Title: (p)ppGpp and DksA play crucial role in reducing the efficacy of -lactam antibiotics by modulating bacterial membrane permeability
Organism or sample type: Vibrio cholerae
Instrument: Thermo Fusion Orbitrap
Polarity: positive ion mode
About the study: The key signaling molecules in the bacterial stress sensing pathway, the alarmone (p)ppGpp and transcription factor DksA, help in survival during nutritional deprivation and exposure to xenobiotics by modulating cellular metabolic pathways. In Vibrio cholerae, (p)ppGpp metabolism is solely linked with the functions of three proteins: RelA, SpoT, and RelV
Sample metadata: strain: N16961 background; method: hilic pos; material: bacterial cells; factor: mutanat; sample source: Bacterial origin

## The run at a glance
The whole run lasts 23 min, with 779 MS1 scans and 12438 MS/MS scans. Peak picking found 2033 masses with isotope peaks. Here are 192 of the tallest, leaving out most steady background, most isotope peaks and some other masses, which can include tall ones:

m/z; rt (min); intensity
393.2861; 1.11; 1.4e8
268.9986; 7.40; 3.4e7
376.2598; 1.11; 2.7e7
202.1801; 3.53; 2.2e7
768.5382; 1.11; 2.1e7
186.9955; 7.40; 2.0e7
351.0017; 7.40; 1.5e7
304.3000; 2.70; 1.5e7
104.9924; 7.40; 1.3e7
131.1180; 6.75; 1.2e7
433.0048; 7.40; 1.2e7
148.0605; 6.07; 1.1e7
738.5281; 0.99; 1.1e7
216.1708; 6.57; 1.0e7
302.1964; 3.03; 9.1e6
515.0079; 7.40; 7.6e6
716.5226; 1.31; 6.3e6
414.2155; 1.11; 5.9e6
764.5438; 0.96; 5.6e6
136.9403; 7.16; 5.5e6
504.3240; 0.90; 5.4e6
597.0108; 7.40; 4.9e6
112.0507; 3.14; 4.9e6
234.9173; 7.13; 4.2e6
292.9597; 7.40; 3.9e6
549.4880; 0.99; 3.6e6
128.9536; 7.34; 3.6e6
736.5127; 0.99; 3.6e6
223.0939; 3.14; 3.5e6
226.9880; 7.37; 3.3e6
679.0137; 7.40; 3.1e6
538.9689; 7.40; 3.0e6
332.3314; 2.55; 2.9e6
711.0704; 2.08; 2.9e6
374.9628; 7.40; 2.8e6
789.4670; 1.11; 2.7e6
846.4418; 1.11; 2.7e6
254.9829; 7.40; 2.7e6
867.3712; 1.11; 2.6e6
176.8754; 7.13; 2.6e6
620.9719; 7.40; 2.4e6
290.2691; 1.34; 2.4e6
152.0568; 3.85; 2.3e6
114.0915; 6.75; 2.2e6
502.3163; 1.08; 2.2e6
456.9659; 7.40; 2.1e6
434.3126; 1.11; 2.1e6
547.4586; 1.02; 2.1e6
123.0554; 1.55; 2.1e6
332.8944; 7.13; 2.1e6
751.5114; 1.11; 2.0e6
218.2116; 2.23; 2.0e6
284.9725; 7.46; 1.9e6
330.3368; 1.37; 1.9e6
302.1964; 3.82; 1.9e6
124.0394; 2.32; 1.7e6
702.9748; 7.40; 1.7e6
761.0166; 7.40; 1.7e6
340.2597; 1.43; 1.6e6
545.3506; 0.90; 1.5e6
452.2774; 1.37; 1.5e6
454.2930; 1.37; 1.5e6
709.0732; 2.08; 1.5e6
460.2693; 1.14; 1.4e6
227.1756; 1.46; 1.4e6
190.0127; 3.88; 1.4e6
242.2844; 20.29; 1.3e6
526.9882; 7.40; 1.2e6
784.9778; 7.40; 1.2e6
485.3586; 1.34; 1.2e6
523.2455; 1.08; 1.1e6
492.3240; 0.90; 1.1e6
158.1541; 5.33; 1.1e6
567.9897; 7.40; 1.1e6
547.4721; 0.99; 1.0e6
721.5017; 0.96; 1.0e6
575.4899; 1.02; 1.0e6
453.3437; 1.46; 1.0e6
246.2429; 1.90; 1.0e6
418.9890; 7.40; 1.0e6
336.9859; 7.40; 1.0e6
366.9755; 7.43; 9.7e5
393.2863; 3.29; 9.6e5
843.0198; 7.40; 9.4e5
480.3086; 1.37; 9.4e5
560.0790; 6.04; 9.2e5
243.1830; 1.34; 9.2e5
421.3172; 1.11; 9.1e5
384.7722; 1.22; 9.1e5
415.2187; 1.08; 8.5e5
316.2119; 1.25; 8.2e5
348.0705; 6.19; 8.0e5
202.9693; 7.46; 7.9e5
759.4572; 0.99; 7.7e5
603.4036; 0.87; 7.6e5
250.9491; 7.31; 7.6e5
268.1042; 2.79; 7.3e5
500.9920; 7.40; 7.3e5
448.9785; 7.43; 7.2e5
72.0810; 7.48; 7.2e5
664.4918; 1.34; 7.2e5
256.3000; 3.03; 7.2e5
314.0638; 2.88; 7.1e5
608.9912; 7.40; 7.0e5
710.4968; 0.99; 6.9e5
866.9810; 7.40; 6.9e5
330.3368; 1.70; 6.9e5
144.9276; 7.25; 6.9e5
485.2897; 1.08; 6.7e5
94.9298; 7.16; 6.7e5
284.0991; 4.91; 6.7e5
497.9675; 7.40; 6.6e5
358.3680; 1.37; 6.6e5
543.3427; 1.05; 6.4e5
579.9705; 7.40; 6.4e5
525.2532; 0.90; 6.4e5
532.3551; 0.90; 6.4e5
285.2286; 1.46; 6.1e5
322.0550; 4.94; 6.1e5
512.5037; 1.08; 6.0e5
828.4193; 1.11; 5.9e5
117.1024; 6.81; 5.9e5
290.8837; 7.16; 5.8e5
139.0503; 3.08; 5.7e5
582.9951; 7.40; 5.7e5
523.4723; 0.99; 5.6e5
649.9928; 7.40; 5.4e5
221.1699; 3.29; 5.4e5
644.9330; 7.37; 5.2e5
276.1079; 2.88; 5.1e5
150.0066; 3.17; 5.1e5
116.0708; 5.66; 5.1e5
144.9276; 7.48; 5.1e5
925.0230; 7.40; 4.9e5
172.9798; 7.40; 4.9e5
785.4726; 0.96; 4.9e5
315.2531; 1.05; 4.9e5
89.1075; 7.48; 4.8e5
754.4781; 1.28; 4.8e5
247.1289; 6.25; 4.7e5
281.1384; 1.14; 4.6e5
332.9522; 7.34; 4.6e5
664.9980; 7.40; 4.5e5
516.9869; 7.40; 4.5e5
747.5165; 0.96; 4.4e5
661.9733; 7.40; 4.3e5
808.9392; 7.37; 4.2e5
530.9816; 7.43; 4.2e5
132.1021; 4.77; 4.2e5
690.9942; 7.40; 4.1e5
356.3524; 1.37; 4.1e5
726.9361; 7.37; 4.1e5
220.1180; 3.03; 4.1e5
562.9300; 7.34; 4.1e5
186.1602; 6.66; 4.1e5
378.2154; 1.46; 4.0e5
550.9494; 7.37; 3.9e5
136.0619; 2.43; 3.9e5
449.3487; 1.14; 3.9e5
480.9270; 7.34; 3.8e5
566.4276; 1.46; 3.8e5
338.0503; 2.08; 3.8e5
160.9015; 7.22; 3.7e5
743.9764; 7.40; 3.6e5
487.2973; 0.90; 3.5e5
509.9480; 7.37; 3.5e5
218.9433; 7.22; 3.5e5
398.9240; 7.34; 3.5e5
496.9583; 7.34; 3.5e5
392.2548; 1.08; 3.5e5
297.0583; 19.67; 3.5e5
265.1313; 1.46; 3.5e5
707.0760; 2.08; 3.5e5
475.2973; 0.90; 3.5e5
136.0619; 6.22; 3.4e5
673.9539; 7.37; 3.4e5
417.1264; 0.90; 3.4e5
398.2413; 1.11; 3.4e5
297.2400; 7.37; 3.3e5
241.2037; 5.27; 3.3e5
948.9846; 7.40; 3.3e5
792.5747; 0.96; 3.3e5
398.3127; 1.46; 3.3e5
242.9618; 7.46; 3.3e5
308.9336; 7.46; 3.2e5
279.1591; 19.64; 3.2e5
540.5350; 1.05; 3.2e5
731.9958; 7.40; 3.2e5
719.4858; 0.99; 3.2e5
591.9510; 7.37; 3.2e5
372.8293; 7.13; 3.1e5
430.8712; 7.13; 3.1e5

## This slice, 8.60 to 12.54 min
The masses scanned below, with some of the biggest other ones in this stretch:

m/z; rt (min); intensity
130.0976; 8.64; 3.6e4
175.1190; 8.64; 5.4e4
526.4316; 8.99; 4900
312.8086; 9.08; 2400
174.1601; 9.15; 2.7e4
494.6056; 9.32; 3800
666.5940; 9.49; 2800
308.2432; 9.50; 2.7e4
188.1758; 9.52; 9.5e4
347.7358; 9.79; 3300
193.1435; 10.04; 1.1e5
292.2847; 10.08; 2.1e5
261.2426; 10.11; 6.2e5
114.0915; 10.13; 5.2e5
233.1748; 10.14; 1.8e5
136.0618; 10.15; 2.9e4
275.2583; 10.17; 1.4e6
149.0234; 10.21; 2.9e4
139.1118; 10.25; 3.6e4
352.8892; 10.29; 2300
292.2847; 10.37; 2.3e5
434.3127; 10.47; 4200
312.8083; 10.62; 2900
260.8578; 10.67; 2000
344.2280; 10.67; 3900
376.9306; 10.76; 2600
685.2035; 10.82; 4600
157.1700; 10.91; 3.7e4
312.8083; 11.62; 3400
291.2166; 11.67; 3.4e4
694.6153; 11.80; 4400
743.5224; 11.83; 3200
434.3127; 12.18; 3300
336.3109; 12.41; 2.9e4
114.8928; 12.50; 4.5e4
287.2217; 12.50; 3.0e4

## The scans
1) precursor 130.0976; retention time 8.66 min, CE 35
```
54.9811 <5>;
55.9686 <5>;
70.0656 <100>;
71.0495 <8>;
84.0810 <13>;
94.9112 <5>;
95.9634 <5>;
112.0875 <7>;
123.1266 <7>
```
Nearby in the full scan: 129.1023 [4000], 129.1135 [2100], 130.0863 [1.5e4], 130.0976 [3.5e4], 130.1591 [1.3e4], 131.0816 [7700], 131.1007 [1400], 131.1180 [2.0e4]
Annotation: Composition C5H12N3O+; not identified further. Possibly formed in the source.
Peak formulas, by exact mass: 112.0875: C5H10N3+ | 71.0495: C4H7O+ | 70.0656: C4H8N+

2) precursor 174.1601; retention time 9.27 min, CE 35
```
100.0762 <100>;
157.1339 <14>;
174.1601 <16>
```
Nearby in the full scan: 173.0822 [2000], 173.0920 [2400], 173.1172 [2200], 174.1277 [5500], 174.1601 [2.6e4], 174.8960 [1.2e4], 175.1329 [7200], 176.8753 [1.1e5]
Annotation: Ion C8H20N3O+, likely [M+H]+ of C8H19N3O; structure open. Class: Carboxylic acids and derivatives.
Ranked candidates for C8H19N3O [M+H]+: N-[3-(3-aminopropylamino)propyl]acetamide, CC(=O)NCCCNCCCN: 0.26 | something else: 0.74
Peak formulas, by exact mass: 174.1601: precursor | 157.1339: C8H17N2O+ | 100.0762: C5H10NO+

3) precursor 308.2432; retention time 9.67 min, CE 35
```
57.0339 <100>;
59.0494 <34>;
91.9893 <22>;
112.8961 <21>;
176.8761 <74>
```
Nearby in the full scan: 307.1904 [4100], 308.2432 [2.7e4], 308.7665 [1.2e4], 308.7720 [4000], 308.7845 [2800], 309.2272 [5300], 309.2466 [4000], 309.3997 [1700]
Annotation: Composition C15H34NO5+; not identified further. Another ion of the same compound would help confirm this.
Peak formulas, by exact mass: 59.0494: C3H7O+ | 57.0339: C3H5O+

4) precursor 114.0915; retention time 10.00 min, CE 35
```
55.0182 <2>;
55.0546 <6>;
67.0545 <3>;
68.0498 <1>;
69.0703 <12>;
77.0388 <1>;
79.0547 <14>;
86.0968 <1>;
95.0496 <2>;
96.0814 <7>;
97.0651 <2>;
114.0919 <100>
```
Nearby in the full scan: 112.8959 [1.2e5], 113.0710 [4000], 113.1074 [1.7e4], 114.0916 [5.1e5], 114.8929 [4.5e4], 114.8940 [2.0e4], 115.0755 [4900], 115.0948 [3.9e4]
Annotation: Composition C6H12NO+; not identified further. Possibly formed in the source.
Peak formulas, by exact mass: 114.0919: precursor | 97.0651: C6H9O+ | 96.0814: C6H10N+ | 86.0968: C5H12N+ | 79.0547: C6H7+ | 69.0703: C5H9+ | 68.0498: C4H6N+ | 67.0545: C5H7+ | 55.0546: C4H7+ | 55.0182: C3H3O+

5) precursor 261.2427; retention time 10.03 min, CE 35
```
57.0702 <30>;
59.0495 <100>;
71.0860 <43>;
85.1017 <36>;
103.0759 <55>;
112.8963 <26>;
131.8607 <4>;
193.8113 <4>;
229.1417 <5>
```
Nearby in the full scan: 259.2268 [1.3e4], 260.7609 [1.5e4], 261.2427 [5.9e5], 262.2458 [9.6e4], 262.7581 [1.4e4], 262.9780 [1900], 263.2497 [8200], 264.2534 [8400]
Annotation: Ion C15H33O3+, likely [M+H]+ of C15H32O3; structure open. Class: Organooxygen compounds.
Ranked candidates for C15H32O3 [M+H]+: 1-[2-(2-methoxyethoxy)ethoxy]decane, CCCCCCCCCCOCCOCCOC: 0.45 | something else: 0.55
Peak formulas, by exact mass: 103.0759: C5H11O2+ | 85.1017: C6H13+ | 71.0860: C5H11+ | 59.0495: C3H7O+ | 57.0702: C4H9+

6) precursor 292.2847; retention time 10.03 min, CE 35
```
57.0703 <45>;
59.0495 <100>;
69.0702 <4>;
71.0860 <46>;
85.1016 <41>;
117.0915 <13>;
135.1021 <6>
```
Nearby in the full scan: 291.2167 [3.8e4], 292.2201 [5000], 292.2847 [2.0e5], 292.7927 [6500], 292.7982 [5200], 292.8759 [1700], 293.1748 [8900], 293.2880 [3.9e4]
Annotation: Ion C16H38NO3+, likely [M+NH4]+ of C16H34O3; structure open.
Peak formulas, by exact mass: 135.1021: C6H15O3+ | 117.0915: C6H13O2+ | 85.1016: C6H13+ | 71.0860: C5H11+ | 69.0702: C5H9+ | 59.0495: C3H7O+ | 57.0703: C4H9+

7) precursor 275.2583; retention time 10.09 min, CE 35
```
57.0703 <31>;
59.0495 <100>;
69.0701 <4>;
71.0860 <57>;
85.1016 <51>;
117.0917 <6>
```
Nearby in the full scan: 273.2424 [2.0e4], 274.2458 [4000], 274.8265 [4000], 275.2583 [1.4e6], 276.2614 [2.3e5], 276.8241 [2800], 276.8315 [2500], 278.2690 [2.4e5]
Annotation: Ion C16H35O3+, likely [M+H]+ of C16H34O3; structure open.
Ranked candidates for C16H34O3 [M+H]+: 1-(1-decoxypropan-2-yloxy)propan-2-ol, CCCCCCCCCCOCC(C)OCC(C)O: 0.11 | CC(C)CCCC(C)CCOCC(C)OCC(C)O (in silico): 0.08 | something else: 0.81
Peak formulas, by exact mass: 117.0917: C6H13O2+ | 85.1016: C6H13+ | 71.0860: C5H11+ | 69.0701: C5H9+ | 59.0495: C3H7O+ | 57.0703: C4H9+

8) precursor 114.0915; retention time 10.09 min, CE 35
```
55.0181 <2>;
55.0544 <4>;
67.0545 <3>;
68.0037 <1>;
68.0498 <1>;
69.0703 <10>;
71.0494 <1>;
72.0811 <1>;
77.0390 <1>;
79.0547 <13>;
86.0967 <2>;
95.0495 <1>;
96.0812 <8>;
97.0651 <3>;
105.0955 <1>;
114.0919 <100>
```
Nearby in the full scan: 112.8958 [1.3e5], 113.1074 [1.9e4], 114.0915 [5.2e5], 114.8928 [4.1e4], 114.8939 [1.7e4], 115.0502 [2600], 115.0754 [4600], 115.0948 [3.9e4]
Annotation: Composition C6H12NO+; not identified further.
Peak formulas, by exact mass: 114.0919: precursor | 97.0651: C6H9O+ | 96.0812: C6H10N+ | 86.0967: C5H12N+ | 79.0547: C6H7+ | 72.0811: C4H10N+ | 71.0494: C4H7O+ | 69.0703: C5H9+ | 68.0498: C4H6N+ | 67.0545: C5H7+ | 55.0544: C4H7+ | 55.0181: C3H3O+

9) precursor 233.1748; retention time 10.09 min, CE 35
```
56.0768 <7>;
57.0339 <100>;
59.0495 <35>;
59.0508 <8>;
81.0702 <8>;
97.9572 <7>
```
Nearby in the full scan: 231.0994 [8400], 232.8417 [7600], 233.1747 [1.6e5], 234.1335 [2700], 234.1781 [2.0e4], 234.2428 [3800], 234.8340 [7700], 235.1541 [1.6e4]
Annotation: Composition C12H25O4+; not identified further.
Ranked candidates: C=CCOCC(C)OCC(C)OCC(C)O as [M+H]+: 0.05 | Tetrapropylene glycol, CC(O)COC(C)COC(C)COC(C)CO as [M+H-H2O]+: 0.05 | something else: 0.90
Peak formulas, by exact mass: 81.0702: C6H9+ | 59.0495: C3H7O+ | 57.0339: C3H5O+

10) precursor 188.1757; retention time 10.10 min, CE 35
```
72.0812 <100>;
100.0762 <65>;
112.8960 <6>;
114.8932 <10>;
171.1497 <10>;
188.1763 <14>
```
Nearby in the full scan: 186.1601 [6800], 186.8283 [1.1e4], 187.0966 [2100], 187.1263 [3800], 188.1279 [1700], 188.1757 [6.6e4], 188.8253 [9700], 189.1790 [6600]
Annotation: Ion C9H22N3O+, likely [M+H]+ of C9H21N3O; structure open.
Ranked candidates for C9H21N3O [M+H]+: N1-Acetylspermidine, CC(=O)NCCCNCCCCN: 0.24 | 5-amino-N-(4-aminobutyl)pentanamide, NCCCCNC(=O)CCCCN: 0.07 | something else: 0.69
Peak formulas, by exact mass: 188.1763: precursor | 171.1497: C9H19N2O+ | 100.0762: C5H10NO+ | 72.0812: C4H10N+

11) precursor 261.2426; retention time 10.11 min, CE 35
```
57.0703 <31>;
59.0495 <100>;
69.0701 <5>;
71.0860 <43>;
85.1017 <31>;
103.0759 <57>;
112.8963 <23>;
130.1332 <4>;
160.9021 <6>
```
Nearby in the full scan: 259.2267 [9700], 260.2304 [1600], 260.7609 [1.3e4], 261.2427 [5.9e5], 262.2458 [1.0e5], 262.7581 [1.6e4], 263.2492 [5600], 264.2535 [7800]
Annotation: Ion C15H33O3+, likely [M+H]+ of C15H32O3; structure open. Class: Organooxygen compounds.
Ranked candidates for C15H32O3 [M+H]+: 1-[2-(2-methoxyethoxy)ethoxy]decane, CCCCCCCCCCOCCOCCOC: 0.45 | something else: 0.55
Peak formulas, by exact mass: 103.0759: C5H11O2+ | 85.1017: C6H13+ | 71.0860: C5H11+ | 69.0701: C5H9+ | 59.0495: C3H7O+ | 57.0703: C4H9+

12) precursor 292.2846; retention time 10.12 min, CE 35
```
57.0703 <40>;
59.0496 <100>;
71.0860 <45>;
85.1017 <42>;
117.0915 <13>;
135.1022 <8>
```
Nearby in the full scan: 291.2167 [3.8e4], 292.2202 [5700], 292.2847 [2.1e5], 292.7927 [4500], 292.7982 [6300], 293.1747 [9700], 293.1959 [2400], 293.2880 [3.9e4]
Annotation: Ion C16H38NO3+, likely [M+NH4]+ of C16H34O3; structure open.
Peak formulas, by exact mass: 135.1022: C6H15O3+ | 117.0915: C6H13O2+ | 85.1017: C6H13+ | 71.0860: C5H11+ | 59.0496: C3H7O+ | 57.0703: C4H9+

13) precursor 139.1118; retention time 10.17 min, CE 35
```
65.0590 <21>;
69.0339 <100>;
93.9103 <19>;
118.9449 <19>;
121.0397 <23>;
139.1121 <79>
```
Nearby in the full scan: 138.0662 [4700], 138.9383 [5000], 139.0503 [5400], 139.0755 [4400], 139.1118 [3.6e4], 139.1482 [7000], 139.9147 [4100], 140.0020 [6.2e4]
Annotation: Composition C9H15O+; not identified further.
Ranked candidates for C9H14O [M+H]+: Isophorone, CC1=CC(=O)CC(C)(C)C1: 0.37 | something else: 0.63
Peak formulas, by exact mass: 139.1121: precursor | 69.0339: C4H5O+

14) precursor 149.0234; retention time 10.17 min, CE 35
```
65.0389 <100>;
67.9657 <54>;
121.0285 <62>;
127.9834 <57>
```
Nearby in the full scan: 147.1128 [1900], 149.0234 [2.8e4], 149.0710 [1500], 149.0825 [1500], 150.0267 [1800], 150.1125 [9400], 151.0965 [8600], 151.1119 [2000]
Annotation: Composition C8H5O3+; not identified further.
Peak formulas, by exact mass: 121.0285: C7H5O2+ | 65.0389: C5H5+

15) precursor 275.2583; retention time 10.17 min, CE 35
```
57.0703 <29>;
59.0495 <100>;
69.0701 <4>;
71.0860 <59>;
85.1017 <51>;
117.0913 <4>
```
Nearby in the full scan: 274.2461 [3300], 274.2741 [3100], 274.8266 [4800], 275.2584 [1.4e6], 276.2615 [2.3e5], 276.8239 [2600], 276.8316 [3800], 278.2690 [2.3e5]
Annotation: Ion C16H35O3+, likely [M+H]+ of C16H34O3; structure open.
Ranked candidates for C16H34O3 [M+H]+: 1-(1-decoxypropan-2-yloxy)propan-2-ol, CCCCCCCCCCOCC(C)OCC(C)O: 0.11 | CC(C)CCCC(C)CCOCC(C)OCC(C)O (in silico): 0.08 | something else: 0.81
Peak formulas, by exact mass: 117.0913: C6H13O2+ | 85.1017: C6H13+ | 71.0860: C5H11+ | 69.0701: C5H9+ | 59.0495: C3H7O+ | 57.0703: C4H9+

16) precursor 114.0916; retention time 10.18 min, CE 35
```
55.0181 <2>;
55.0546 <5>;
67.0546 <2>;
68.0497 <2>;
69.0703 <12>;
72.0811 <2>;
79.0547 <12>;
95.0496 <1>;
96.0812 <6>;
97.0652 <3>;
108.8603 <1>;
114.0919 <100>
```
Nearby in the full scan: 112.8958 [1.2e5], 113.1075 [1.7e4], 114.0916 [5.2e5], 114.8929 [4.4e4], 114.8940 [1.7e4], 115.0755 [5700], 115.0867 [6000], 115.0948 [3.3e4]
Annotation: Composition C6H12NO+; not identified further. Possibly formed in the source.
Peak formulas, by exact mass: 114.0919: precursor | 97.0652: C6H9O+ | 96.0812: C6H10N+ | 79.0547: C6H7+ | 72.0811: C4H10N+ | 69.0703: C5H9+ | 68.0497: C4H6N+ | 67.0546: C5H7+ | 55.0546: C4H7+ | 55.0181: C3H3O+

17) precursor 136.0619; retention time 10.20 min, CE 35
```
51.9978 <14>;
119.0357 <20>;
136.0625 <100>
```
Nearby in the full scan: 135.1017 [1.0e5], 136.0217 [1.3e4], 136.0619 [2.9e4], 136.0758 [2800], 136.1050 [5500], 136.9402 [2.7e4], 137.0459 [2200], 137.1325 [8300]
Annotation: Composition C5H6N5+; not identified further.
Peak formulas, by exact mass: 136.0625: precursor | 119.0357: C5H3N4+

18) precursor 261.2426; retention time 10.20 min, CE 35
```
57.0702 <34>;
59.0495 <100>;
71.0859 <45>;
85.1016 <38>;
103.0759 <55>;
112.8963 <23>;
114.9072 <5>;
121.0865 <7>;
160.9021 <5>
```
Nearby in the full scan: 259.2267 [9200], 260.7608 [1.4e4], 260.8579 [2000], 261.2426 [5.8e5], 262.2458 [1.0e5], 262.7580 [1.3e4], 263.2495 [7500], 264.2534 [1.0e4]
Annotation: Ion C15H33O3+, likely [M+H]+ of C15H32O3; structure open. Class: Organooxygen compounds.
Ranked candidates for C15H32O3 [M+H]+: 1-[2-(2-methoxyethoxy)ethoxy]decane, CCCCCCCCCCOCCOCCOC: 0.45 | something else: 0.55
Peak formulas, by exact mass: 121.0865: C5H13O3+ | 103.0759: C5H11O2+ | 85.1016: C6H13+ | 71.0859: C5H11+ | 59.0495: C3H7O+ | 57.0702: C4H9+

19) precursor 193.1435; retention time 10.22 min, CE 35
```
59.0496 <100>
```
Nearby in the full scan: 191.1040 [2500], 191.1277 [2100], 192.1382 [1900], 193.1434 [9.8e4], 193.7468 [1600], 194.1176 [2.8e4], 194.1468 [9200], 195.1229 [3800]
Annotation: Composition C9H21O4+; not identified further.
Peak formulas, by exact mass: 59.0496: C3H7O+

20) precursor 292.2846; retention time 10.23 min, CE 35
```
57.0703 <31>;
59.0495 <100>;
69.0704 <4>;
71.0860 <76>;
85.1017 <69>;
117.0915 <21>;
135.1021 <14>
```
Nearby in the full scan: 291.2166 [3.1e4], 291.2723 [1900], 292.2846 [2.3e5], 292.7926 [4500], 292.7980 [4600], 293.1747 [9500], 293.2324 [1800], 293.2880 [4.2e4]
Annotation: Ion C16H38NO3+, likely [M+NH4]+ of C16H34O3; structure open.
Peak formulas, by exact mass: 135.1021: C6H15O3+ | 117.0915: C6H13O2+ | 85.1017: C6H13+ | 71.0860: C5H11+ | 69.0704: C5H9+ | 59.0495: C3H7O+ | 57.0703: C4H9+

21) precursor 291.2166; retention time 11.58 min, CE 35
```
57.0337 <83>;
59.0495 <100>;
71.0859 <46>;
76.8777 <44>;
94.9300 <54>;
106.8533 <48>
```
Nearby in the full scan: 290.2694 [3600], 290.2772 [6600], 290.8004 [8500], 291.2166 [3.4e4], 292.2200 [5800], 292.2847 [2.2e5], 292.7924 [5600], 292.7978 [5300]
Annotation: Composition C15H31O5+; not identified further.
Peak formulas, by exact mass: 71.0859: C5H11+ | 59.0495: C3H7O+ | 57.0337: C3H5O+

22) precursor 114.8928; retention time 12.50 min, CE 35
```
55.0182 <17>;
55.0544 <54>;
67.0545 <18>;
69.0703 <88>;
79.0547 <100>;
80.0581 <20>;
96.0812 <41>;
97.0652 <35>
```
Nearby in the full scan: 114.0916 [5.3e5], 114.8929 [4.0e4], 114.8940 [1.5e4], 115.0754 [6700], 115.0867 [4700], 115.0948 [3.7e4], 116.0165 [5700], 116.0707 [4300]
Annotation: Not annotated. The spectrum may be mixed.

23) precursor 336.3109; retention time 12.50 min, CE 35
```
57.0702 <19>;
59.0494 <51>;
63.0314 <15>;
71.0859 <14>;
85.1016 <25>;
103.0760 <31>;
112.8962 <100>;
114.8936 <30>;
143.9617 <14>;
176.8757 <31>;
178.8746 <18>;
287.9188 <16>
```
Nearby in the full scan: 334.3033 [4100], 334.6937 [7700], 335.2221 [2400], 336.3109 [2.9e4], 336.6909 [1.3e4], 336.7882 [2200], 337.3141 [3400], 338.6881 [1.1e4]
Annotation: Tentative composition C18H42NO4+. Much of the strong signal is not assigned to this ion.

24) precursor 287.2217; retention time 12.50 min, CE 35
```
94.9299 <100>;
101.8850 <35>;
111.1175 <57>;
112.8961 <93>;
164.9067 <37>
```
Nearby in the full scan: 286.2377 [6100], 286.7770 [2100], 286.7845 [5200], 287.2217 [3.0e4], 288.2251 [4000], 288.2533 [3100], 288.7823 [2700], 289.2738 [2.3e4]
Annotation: Tentative composition C16H31O4+. This scan alone may not settle the call. Much of the strong signal is not assigned to this ion.

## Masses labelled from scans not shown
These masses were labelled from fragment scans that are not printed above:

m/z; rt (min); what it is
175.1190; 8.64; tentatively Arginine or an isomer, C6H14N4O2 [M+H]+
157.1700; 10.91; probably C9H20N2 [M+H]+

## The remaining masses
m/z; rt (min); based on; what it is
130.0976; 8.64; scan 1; C5H12N3O+
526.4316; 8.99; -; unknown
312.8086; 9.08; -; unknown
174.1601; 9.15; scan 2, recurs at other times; probably C8H19N3O [M+H]+ (perhaps background, or a peak's tail)
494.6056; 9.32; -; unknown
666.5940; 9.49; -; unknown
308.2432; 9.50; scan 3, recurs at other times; probably C15H34NO5+ (perhaps background, or a peak's tail)
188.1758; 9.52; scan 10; probably C9H21N3O [M+H]+
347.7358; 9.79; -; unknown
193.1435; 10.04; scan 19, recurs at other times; C9H21O4+ (perhaps background, or a peak's tail)
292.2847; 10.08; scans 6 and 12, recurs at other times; probably C16H34O3 [M+NH4]+ (perhaps background, or a peak's tail)
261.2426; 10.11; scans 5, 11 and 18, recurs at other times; probably C15H32O3 [M+H]+ (perhaps background, or a peak's tail)
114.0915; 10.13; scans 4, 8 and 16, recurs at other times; C6H12NO+ (perhaps background, or a peak's tail)
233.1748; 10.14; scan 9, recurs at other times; C12H25O4+ (perhaps background, or a peak's tail)
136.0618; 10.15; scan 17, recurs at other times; C5H6N5+ (perhaps background, or a peak's tail)
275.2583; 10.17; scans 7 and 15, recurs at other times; probably C16H34O3 [M+H]+ (perhaps background, or a peak's tail)
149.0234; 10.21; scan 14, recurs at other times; C8H5O3+ (perhaps background, or a peak's tail)
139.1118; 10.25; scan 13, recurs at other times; C9H15O+ (perhaps background, or a peak's tail)
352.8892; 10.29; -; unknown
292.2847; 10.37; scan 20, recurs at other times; probably C16H34O3 [M+NH4]+ (perhaps background, or a peak's tail)
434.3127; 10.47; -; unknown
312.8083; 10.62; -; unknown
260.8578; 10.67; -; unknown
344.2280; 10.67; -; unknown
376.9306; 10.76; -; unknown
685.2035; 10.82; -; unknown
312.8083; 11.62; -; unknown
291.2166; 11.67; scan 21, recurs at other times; C15H31O5+ (perhaps background, or a peak's tail)
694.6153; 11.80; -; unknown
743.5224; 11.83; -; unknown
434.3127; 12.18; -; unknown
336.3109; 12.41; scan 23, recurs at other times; tentatively C18H42NO4+ (the spectrum may be mixed) (perhaps background, or a peak's tail)
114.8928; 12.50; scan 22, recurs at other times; unknown (perhaps background, or a peak's tail)
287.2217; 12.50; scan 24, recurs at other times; tentatively C16H31O4+ (the spectrum may be mixed) (perhaps background, or a peak's tail)